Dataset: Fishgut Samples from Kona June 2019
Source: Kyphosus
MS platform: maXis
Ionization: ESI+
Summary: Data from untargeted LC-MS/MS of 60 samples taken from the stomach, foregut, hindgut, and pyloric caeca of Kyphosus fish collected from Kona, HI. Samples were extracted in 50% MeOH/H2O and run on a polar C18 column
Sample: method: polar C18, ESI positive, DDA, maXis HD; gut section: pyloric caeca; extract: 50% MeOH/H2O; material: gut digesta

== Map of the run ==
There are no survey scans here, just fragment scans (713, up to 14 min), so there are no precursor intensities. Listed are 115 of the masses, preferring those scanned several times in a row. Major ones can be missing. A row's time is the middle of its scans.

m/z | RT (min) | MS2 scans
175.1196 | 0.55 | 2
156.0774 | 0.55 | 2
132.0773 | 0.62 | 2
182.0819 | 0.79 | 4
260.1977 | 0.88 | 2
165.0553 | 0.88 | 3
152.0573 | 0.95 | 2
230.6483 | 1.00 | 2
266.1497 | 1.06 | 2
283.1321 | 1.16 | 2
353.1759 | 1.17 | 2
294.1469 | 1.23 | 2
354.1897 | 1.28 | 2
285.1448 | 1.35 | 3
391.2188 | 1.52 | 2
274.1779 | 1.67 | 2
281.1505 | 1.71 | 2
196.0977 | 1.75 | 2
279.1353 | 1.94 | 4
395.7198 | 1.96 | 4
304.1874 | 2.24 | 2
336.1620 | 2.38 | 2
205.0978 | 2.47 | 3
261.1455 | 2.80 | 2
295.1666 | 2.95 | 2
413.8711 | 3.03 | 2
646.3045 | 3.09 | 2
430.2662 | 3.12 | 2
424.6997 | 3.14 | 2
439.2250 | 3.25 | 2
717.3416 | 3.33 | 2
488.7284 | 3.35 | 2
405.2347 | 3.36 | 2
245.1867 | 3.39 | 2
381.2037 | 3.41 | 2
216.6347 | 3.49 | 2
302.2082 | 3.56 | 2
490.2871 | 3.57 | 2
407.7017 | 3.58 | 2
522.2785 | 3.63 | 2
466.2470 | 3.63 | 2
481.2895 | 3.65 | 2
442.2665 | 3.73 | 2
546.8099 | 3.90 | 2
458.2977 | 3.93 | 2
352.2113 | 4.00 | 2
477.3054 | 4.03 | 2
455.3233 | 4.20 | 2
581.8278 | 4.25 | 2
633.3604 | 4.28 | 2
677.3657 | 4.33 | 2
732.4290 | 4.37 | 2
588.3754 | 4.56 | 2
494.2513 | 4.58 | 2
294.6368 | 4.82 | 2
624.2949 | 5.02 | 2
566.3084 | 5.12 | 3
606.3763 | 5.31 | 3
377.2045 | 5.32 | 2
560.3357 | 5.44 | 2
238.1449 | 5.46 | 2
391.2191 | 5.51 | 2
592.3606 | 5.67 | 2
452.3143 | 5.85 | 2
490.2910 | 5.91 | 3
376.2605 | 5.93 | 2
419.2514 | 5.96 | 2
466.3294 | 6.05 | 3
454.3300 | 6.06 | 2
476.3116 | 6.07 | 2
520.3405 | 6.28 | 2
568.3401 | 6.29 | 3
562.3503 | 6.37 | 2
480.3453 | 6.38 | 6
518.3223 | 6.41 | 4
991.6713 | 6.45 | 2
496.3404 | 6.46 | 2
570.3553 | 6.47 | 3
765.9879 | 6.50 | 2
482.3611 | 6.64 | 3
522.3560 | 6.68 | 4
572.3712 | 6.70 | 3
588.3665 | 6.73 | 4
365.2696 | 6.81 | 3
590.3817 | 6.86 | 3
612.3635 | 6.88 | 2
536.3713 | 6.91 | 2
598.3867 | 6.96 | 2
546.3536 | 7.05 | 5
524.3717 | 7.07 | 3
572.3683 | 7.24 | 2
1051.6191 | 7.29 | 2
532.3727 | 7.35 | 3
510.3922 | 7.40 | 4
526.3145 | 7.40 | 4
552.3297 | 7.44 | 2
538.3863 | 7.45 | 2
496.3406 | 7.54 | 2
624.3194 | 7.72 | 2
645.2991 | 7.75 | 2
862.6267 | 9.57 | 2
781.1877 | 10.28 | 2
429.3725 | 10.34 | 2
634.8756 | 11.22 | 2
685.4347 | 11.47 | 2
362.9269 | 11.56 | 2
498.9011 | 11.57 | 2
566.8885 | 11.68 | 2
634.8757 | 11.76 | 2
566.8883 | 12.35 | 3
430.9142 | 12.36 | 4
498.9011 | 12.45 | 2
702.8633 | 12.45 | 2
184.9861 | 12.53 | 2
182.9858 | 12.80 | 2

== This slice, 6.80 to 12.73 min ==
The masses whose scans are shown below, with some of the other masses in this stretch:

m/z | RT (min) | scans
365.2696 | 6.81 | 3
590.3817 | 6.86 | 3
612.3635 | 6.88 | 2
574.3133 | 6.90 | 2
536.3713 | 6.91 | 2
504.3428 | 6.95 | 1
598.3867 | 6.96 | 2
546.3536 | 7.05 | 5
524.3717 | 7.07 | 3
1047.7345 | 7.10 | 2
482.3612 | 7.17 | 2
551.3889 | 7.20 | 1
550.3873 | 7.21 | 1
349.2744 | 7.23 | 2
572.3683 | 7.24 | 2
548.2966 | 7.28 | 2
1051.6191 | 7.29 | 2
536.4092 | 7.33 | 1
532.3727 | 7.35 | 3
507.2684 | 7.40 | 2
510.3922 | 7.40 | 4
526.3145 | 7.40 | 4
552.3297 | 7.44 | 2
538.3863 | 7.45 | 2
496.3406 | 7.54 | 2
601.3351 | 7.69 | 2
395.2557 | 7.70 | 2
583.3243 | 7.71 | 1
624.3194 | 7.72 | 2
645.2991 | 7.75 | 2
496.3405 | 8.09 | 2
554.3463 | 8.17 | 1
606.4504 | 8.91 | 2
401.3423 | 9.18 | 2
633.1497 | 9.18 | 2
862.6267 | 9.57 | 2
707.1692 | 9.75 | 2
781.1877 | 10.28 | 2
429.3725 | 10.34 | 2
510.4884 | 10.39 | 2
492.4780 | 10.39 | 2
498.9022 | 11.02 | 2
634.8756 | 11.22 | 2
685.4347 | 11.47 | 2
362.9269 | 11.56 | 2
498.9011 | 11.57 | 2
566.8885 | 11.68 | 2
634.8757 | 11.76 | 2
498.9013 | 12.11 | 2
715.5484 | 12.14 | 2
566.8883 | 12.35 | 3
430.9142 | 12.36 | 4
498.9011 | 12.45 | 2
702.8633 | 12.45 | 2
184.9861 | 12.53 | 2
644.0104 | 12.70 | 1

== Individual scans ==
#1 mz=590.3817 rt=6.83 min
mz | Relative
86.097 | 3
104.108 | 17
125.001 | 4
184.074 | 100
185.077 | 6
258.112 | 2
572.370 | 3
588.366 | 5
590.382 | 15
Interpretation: C30H57NO8P+; most likely C30H56NO8P as [M+H]+. No structure assigned.
Structure candidates for C30H56NO8P [M+H]+, most likely first: 0.13 CCCCCc1oc(CCCCCCCCCCC(=O)OCC(O)COP(=O)([O-])OCC[N+](C)(C)C)c(C)c1C (in silico) | 0.07 CCCCCc1oc(CCCCCCCCCCC(=O)OC(CO)COP(=O)([O-])OCC[N+](C)(C)C)c(C)c1C (in silico) | 0.80 other
Peaks: 104.108 C5H14NO+ | 125.001 C2H6O4P+ | 184.074 C5H15NO4P+ | 590.382 C30H57NO8P+ precursor

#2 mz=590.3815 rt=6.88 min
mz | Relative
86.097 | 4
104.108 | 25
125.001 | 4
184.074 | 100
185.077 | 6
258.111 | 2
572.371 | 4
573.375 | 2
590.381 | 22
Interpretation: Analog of LPC 18:2; mass difference +70.0419, +C4H6O. 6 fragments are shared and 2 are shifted. Formula C30H56NO8P, [M+H]+.
Peaks: 86.097 C5H12N+ | 104.108 C5H14NO+ | 125.001 C2H6O4P+ | 184.074 C5H15NO4P+ | 572.371 C30H55NO7P+ (H2O lost) | 590.381 C30H57NO8P+ precursor

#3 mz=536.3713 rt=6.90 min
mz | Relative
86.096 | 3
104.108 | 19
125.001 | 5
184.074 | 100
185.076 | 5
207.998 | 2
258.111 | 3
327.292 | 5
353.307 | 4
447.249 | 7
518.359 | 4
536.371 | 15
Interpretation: LPC 19:1, C27H54NO7P, [M+H]+; lysophosphatidylcholine by its class-specific fragments.
Peaks: 104.108 C5H14NO+ | 125.001 C2H6O4P+ | 184.074 C5H15NO4P+ | 327.292 C20H39O3+ | 353.307 C22H41O3+ | 536.371 C27H55NO7P+ precursor

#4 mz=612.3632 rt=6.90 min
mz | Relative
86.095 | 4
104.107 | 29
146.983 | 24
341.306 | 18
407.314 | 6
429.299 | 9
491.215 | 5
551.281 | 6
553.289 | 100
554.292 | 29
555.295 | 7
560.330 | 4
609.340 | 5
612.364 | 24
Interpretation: Elutes with scan 1, and together they fit one molecule, C30H56NO8P, as [M+H]+ there and [M+Na]+ here. [M+Na]+ of PC 22:2, C30H56NO8P. Another ion of the same compound would help confirm this.
Peaks: 104.107 C5H14NO+ | 146.983 C2H5NaO4P+ | 341.306 C21H41O3+ | 407.314 C23H44NaO4+ | 553.289 C27H47NaO8P+ (C3H9N lost) | 612.364 C30H56NNaO8P+ precursor

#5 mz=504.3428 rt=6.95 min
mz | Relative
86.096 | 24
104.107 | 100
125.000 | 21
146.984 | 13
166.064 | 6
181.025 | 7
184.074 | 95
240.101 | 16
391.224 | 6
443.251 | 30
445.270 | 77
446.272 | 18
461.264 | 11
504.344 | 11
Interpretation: The ion is C24H52NNaO6P+.
Peaks: 86.096 C5H12N+ | 104.107 C5H14NO+ | 166.064 C5H13NO3P+ | 181.025 C3H11NaO5P+ | 391.224 C17H37NaO6P+ | 445.270 C21H43NaO6P+ (C3H9N lost) | 504.344 C24H52NNaO6P+ precursor

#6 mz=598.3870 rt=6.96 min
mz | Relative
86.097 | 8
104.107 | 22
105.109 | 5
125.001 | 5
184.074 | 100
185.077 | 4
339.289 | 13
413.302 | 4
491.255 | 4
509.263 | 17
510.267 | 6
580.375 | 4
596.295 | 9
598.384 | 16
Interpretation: A weak lead: LPC 24:5, C32H56NO7P, [M+H]+.
Peaks: 86.097 C5H12N+ | 104.107 C5H14NO+ | 125.001 C2H6O4P+ | 184.074 C5H15NO4P+ | 339.289 C21H39O3+ | 580.375 C32H55NO6P+ (H2O lost) | 598.384 C32H57NO7P+ precursor

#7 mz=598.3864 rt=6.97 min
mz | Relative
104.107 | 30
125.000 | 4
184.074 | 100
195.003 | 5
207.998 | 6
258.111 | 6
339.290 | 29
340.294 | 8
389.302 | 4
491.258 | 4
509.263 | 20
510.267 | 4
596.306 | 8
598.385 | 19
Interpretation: Fragments are those of a lysophosphatidylcholine. Mass fits LPC 24:5, C32H56NO7P, as [M+H]+. The chain is known only by its carbons and double bonds.
Peaks: 104.107 C5H14NO+ | 184.074 C5H15NO4P+ | 258.111 C8H21NO6P+ | 339.290 C21H39O3+ | 598.385 C32H57NO7P+ precursor

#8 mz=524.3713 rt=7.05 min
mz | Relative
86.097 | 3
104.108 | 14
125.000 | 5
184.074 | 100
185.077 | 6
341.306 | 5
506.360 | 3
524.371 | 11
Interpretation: Lipid: LPC 18:0 (C26H54NO7P, [M+H]+). The spectrum gives chain length, not branching or attachment site.
Peaks: 104.108 C5H14NO+ | 125.000 C2H6O4P+ | 184.074 C5H15NO4P+ | 341.306 C21H41O3+ | 524.371 C26H55NO7P+ precursor

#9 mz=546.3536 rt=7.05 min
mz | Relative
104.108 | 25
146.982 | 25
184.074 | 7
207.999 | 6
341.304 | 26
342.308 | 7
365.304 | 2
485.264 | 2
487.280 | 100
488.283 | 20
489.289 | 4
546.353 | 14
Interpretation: Appears at about the same time as scan 8, and the two masses fit one molecule, C26H54NO7P, as [M+H]+ there and [M+Na]+ here. LPC 18:0, C26H54NO7P, [M+Na]+ (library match).
Peaks: 104.108 C5H14NO+ | 146.982 C2H5NaO4P+ | 487.280 C23H45NaO7P+ (C3H9N lost) | 546.353 C26H54NNaO7P+ precursor

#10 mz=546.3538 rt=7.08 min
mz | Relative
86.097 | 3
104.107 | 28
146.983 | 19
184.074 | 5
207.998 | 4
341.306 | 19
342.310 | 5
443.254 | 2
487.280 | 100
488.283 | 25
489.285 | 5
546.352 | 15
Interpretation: Elutes with scan 8, and the two masses fit one molecule, C26H54NO7P, as [M+H]+ there and [M+Na]+ here. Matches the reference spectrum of LPC 18:0: C26H54NO7P, ion [M+Na]+. The spectrum gives chain length, not branching or attachment site.
Peaks: 86.097 C5H12N+ | 104.107 C5H14NO+ | 146.983 C2H5NaO4P+ | 341.306 C21H41O3+ | 487.280 C23H45NaO7P+ (C3H9N lost) | 546.352 C26H54NNaO7P+ precursor

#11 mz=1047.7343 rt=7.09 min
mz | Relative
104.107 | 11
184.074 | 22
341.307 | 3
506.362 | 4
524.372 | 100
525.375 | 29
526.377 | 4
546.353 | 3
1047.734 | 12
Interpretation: Elutes with scan 8, and together they fit one molecule, C26H54NO7P, as [M+H]+ there and [2M+H]+ here. That would make the ion C52H109N2O14P2+.

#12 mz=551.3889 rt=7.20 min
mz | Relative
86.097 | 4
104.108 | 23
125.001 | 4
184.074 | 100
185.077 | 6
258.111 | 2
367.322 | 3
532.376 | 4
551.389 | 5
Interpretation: Likely the lipid LPC 20:1 (C28H56NO7P, [M+H]+). What was isolated is the M+1 isotope of that ion.

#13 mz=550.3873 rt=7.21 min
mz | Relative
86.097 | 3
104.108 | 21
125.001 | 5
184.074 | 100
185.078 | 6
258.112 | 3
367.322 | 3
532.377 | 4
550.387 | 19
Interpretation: Level 3: LPC 20:1 | C28H56NO7P | [M+H]+.
Peaks: 104.108 C5H14NO+ | 125.001 C2H6O4P+ | 184.074 C5H15NO4P+ | 532.377 C28H55NO6P+ (H2O lost) | 550.387 C28H57NO7P+ precursor

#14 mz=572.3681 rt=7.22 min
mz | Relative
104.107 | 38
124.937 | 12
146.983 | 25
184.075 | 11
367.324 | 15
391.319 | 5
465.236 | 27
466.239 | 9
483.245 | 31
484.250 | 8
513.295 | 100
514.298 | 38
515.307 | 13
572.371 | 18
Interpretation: Elutes with scan 13, and together they fit one molecule, C28H56NO7P, as [M+H]+ there and [M+Na]+ here. Likely the lipid LPC 20:1 (C28H56NO7P, [M+Na]+). Another ion of the same compound would help confirm this.
Peaks: 104.107 C5H14NO+ | 146.983 C2H5NaO4P+ | 367.324 C23H43O3+ | 391.319 C23H44NaO3+ | 513.295 C25H47NaO7P+ (C3H9N lost) | 572.371 C28H56NNaO7P+ precursor

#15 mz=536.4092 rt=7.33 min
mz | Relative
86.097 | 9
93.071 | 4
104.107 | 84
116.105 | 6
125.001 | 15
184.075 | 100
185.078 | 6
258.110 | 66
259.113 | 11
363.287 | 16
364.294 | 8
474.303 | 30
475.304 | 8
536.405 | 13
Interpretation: C28H59NO6P+; most likely C28H58NO6P as [M+H]+. No structure assigned. Class: Glycerophospholipids.
Structure candidates for C28H58NO6P [M+H]+, most likely first: 0.17 CC(=CCOCC(O)COP(=O)([O-])OCC[N+](C)(C)C)CCCC(C)CCCC(C)CCCC(C)C (in silico) | 0.83 other
Peaks: 86.097 C5H12N+ | 93.071 C7H9+ | 104.107 C5H14NO+ | 125.001 C2H6O4P+ | 184.075 C5H15NO4P+ | 258.110 C8H21NO6P+ | 536.405 C28H59NO6P+ precursor

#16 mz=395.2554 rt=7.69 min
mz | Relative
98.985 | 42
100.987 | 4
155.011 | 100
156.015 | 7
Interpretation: Ion formula probably C19H40O6P+.
Peaks: 98.985 H4O4P+ | 155.011 C3H8O5P+

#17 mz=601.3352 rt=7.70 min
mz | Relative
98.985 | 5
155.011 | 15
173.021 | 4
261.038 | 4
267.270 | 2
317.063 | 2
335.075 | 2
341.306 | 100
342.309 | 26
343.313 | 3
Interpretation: Likely the lipid LPI 18:0 (C27H53O12P, [M+H]+).
Peaks: 98.985 H4O4P+ | 155.011 C3H8O5P+ | 341.306 C21H41O3+

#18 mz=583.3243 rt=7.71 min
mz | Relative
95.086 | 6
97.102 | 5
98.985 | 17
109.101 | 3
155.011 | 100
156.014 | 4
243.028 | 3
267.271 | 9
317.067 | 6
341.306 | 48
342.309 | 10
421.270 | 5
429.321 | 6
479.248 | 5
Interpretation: Elutes with scan 17, and together they fit one molecule, C27H53O12P, as [M+H]+ there and [M+H-H2O]+ here. Likely the lipid LPI 18:0 (C27H53O12P, [M+H-H2O]+).
Peaks: 95.086 C7H11+ | 97.102 C7H13+ | 98.985 H4O4P+ | 155.011 C3H8O5P+ | 267.271 C18H35O+ | 341.306 C21H41O3+ | 429.321 C24H45O6+

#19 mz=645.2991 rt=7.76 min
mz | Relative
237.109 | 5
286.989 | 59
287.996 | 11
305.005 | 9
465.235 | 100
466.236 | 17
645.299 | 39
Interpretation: Appears at about the same time as scan 17, and together they fit one molecule, C27H53O12P, as [M+H]+ there and [M+2Na-H]+ here. Without that clue: Precursor loses C6H12O6 to 465.235. Ranked ion formulas (unconfirmed): C28H45N4O13+, score 0.14. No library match.

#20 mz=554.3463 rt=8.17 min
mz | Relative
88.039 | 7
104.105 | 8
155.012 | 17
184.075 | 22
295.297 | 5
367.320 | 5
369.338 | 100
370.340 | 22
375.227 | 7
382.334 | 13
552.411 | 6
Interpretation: Likely the lipid LPS 20:0 (C26H52NO9P, [M+H]+).
Peaks: 88.039 C3H6NO2+ | 155.012 C3H8O5P+ | 367.320 C23H43O3+ | 369.338 C23H45O3+ | 382.334 C23H44NO3+

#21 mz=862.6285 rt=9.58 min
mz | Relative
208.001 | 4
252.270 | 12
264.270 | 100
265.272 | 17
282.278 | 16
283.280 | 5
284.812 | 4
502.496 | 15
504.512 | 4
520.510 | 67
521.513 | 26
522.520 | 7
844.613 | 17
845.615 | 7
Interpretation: Lipid Hex2Cer 18:1;O2/16:0 (C46H87NO13, [M+H]+), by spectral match. Double-bond positions are not determined.
Peaks: 252.270 C17H34N+ | 264.270 C18H34N+ | 520.510 C34H66NO2+

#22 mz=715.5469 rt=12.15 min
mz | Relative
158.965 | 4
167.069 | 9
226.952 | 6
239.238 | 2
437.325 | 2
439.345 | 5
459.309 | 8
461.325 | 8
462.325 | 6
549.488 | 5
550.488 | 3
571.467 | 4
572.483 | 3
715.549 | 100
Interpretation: Ion formula probably C42H76NaO7+.
Peaks: 167.069 C7H12NaO3+ | 239.238 C16H31O+ | 437.325 C24H46NaO5+ | 439.345 C26H47O5+ | 459.309 C26H44NaO5+ | 461.325 C26H46NaO5+ | 715.549 C42H76NaO7+ precursor

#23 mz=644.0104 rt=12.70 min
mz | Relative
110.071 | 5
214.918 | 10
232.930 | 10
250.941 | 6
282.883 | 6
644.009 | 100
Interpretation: Reads as inorganic or metal-containing ion.

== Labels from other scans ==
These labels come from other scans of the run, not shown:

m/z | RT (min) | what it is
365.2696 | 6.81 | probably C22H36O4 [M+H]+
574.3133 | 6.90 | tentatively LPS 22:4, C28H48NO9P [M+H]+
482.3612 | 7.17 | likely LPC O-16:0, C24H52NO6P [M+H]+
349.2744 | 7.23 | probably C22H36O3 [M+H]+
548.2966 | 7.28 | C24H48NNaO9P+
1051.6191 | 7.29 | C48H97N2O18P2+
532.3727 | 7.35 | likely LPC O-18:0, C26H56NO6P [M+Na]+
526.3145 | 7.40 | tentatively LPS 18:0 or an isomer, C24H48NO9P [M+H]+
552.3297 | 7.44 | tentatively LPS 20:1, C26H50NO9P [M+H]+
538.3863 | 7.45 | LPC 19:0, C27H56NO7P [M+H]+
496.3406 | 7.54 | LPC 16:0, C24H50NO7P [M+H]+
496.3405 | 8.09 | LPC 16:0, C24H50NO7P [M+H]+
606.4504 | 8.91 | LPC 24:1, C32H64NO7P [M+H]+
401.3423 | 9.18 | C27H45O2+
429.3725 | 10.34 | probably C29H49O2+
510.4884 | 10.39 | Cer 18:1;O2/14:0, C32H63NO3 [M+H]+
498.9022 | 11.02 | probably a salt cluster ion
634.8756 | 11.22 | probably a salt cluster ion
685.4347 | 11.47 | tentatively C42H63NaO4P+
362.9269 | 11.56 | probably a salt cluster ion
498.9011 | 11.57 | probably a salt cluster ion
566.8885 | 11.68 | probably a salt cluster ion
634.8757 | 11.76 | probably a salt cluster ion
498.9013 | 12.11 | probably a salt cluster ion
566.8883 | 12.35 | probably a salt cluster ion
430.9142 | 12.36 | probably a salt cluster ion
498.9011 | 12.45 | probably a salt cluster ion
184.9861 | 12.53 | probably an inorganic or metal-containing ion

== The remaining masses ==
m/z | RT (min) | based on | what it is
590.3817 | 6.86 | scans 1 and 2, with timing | probably [M+H]+ of the molecule that gives 612.3635 (likely PC 22:2)
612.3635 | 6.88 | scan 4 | likely PC 22:2, C30H56NO8P [M+Na]+
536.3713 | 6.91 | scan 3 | LPC 19:1, C27H54NO7P [M+H]+
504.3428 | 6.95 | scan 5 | C24H52NNaO6P+
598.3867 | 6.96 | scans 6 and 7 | LPC 24:5, C32H56NO7P [M+H]+
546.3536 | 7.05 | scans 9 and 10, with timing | probably [M+Na]+ of the molecule that gives 524.3717 (LPC 18:0)
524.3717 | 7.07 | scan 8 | LPC 18:0, C26H54NO7P [M+H]+
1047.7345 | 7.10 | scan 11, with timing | probably [2M+H]+ of the molecule that gives 524.3717 (LPC 18:0)
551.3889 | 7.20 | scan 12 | perhaps an isotope peak of C28H57NO7P+
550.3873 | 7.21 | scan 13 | LPC 20:1, C28H56NO7P [M+H]+
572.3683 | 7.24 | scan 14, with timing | probably [M+Na]+ of the molecule that gives 550.3873 (LPC 20:1)
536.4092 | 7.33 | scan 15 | probably C28H58NO6P [M+H]+
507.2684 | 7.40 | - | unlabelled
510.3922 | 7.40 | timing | probably [M+H]+ of the molecule that gives 532.3727 (likely LPC O-18:0)
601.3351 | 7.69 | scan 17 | likely LPI 18:0, C27H53O12P [M+H]+
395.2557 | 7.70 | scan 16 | tentatively C19H40O6P+
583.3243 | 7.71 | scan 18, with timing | probably [M+H-H2O]+ of the molecule that gives 601.3351 (likely LPI 18:0)
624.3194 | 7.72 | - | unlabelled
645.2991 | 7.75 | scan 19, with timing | probably [M+2Na-H]+ of the molecule that gives 601.3351 (likely LPI 18:0)
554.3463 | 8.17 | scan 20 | likely LPS 20:0, C26H52NO9P [M+H]+
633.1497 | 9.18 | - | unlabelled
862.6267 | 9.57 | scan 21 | putatively Hex2Cer 18:1;O2/16:0, C46H87NO13 [M+H]+
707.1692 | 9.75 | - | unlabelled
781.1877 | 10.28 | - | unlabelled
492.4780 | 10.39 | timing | probably [M+H-H2O]+ of the molecule that gives 510.4884 (Cer 18:1;O2/14:0)
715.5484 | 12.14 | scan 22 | tentatively C42H76NaO7+
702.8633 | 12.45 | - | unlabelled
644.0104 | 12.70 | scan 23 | probably an inorganic or metal-containing ion

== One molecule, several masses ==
- At 6.88 min, 2 masses probably come from one molecule, likely PC 22:2 (C30H56NO8P): 612.3635 [M+Na]+ and 590.3817 [M+H]+.
- At 7.07 min, 3 masses probably come from one molecule, LPC 18:0 (C26H54NO7P): 524.3717 [M+H]+, 546.3536 [M+Na]+ and 1047.7345 [2M+H]+.
- At 7.21 min, 2 masses probably come from one molecule, LPC 20:1 (C28H56NO7P): 550.3873 [M+H]+ and 572.3683 [M+Na]+.
- At 7.35 min, 2 masses probably come from one molecule, likely LPC O-18:0 (C26H56NO6P): 532.3727 [M+Na]+ and 510.3922 [M+H]+.
- At 7.69 min, 3 masses probably come from one molecule, likely LPI 18:0 (C27H53O12P): 601.3351 [M+H]+, 583.3243 [M+H-H2O]+ and 645.2991 [M+2Na-H]+.
- At 10.39 min, 2 masses probably come from one molecule, Cer 18:1;O2/14:0 (C32H63NO3): 510.4884 [M+H]+ and 492.4780 [M+H-H2O]+.